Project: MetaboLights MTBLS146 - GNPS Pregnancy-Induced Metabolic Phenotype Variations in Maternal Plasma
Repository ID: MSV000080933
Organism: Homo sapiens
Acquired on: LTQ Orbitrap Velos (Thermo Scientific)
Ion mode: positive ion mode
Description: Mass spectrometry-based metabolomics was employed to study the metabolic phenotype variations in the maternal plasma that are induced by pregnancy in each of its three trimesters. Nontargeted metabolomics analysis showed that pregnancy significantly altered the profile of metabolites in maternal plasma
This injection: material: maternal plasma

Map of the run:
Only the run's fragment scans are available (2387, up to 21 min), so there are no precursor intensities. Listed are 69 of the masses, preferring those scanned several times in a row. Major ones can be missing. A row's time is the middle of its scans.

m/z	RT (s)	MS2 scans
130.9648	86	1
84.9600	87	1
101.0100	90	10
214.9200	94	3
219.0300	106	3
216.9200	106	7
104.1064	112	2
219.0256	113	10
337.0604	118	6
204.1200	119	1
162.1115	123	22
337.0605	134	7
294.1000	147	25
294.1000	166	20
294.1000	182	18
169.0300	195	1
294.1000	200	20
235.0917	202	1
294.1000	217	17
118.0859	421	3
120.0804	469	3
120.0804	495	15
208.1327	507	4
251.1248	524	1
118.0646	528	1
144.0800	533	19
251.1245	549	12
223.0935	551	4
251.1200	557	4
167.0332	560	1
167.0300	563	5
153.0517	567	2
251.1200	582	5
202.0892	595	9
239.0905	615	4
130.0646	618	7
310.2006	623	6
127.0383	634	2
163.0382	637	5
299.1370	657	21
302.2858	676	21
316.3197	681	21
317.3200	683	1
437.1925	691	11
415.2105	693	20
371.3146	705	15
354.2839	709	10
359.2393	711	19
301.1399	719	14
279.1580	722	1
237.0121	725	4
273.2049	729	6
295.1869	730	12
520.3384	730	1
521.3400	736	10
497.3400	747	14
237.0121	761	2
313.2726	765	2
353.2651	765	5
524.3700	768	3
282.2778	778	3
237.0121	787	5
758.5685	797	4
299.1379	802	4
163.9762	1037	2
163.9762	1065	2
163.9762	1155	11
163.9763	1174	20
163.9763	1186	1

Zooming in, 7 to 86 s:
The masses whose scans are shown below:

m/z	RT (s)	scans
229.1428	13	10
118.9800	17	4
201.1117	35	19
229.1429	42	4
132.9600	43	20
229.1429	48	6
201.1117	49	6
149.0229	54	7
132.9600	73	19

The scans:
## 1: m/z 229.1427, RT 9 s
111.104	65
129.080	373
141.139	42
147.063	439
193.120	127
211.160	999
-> Ion formula probably C12H21O4+. This scan alone may not settle the call. Some main peaks are unassigned, so the spectrum may be mixed.

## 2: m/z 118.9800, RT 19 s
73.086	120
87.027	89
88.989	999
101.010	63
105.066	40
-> Likely inorganic or metal-containing ion. This scan alone may not settle the call. Estimated probability 0.78.

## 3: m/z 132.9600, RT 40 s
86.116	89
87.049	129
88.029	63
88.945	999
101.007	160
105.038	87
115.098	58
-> Likely inorganic or metal-containing ion. This scan alone may not settle the call. Estimated probability 0.78.

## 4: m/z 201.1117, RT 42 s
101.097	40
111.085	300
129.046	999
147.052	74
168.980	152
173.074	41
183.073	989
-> Ion formula probably C10H17O4+. This scan alone may not settle the call. Some main peaks are unassigned, so the spectrum may be mixed.

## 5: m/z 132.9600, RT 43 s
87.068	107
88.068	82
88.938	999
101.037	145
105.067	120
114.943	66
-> Likely inorganic or metal-containing ion. This scan alone may not settle the call. Estimated probability 0.78.

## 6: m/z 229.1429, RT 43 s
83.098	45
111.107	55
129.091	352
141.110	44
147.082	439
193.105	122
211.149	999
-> Ion formula probably C12H21O4+. This scan alone may not settle the call. Some main peaks are unassigned, so the spectrum may be mixed.

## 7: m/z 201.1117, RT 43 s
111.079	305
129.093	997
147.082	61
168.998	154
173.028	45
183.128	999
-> Ion formula probably C10H17O4+. This scan alone may not settle the call. Some main peaks are unassigned, so the spectrum may be mixed.

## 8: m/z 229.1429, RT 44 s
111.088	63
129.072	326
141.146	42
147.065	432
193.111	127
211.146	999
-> The ion is C12H21O4+. This scan alone may not settle the call. Some main peaks are unassigned, so the spectrum may be mixed.

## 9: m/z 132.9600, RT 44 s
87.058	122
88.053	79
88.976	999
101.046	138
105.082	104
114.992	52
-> Likely inorganic or metal-containing ion. This scan alone may not settle the call. Estimated probability 0.78.

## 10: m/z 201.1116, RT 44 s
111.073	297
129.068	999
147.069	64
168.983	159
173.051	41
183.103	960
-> Ion formula probably C10H17O4+. This scan alone may not settle the call. Some main peaks are unassigned, so the spectrum may be mixed.

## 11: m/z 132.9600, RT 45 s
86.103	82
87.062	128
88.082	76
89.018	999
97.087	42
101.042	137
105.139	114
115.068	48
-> Likely inorganic or metal-containing ion. This scan alone may not settle the call. Estimated probability 0.78.

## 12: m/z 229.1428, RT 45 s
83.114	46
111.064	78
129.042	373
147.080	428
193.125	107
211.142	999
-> Ion formula probably C12H21O4+. This scan alone may not settle the call. Some main peaks are unassigned, so the spectrum may be mixed.

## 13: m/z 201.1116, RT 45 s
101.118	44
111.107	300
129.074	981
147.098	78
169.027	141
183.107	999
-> Ion formula probably C10H17O4+. This scan alone may not settle the call. Some main peaks are unassigned, so the spectrum may be mixed.

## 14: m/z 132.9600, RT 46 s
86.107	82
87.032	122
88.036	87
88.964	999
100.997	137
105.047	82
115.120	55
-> Likely inorganic or metal-containing ion. This scan alone may not settle the call. Estimated probability 0.78.

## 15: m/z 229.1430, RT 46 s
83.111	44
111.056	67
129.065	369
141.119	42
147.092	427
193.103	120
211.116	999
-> Ion formula probably C12H21O4+. This scan alone may not settle the call. Some main peaks are unassigned, so the spectrum may be mixed.

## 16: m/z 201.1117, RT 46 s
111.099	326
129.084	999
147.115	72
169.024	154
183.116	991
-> Ion formula probably C10H17O4+. This scan alone may not settle the call. Some main peaks are unassigned, so the spectrum may be mixed.

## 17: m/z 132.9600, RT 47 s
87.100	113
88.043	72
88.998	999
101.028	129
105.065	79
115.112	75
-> Likely inorganic or metal-containing ion. This scan alone may not settle the call. Estimated probability 0.78.

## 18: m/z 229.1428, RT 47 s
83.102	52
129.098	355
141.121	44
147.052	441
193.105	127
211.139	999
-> Ion formula probably C12H21O4+. This scan alone may not settle the call. Some main peaks are unassigned, so the spectrum may be mixed.

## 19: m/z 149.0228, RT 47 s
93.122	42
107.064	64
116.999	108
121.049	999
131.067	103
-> Ion formula probably C8H5O3+. This scan alone may not settle the call. Some main peaks are unassigned, so the spectrum may be mixed.

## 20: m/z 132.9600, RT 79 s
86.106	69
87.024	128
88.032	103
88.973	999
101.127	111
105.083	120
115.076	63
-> Likely inorganic or metal-containing ion. This scan alone may not settle the call. Estimated probability 0.78.

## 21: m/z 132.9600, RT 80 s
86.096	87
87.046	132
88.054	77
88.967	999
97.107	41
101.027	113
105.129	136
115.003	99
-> Likely inorganic or metal-containing ion. This scan alone may not settle the call. Estimated probability 0.78.

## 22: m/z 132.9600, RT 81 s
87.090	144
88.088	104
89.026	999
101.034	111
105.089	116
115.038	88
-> Likely inorganic or metal-containing ion. This scan alone may not settle the call. Estimated probability 0.78.

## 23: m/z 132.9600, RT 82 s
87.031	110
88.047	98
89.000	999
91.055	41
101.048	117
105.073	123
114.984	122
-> Likely inorganic or metal-containing ion. This scan alone may not settle the call. Estimated probability 0.78.

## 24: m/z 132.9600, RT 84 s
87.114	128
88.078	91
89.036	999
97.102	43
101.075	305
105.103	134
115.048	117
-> Likely inorganic or metal-containing ion. This scan alone may not settle the call. Estimated probability 0.78.

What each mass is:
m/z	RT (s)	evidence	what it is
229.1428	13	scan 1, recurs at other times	tentatively C12H21O4+ (the spectrum may be mixed) (perhaps background, or a peak's tail)
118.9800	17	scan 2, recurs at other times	probably an inorganic or metal-containing ion (perhaps background, or a peak's tail)
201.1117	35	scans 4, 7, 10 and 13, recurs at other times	tentatively C10H17O4+ (the spectrum may be mixed) (perhaps background, or a peak's tail)
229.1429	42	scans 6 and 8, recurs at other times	tentatively C12H21O4+ (the spectrum may be mixed) (perhaps background, or a peak's tail)
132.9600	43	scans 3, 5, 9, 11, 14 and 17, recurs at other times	probably an inorganic or metal-containing ion (perhaps background, or a peak's tail)
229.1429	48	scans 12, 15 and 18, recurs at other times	tentatively C12H21O4+ (the spectrum may be mixed) (perhaps background, or a peak's tail)
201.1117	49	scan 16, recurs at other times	tentatively C10H17O4+ (the spectrum may be mixed) (perhaps background, or a peak's tail)
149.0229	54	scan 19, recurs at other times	tentatively C8H5O3+ (the spectrum may be mixed) (perhaps background, or a peak's tail)
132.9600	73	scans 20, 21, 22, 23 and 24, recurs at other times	probably an inorganic or metal-containing ion (perhaps background, or a peak's tail)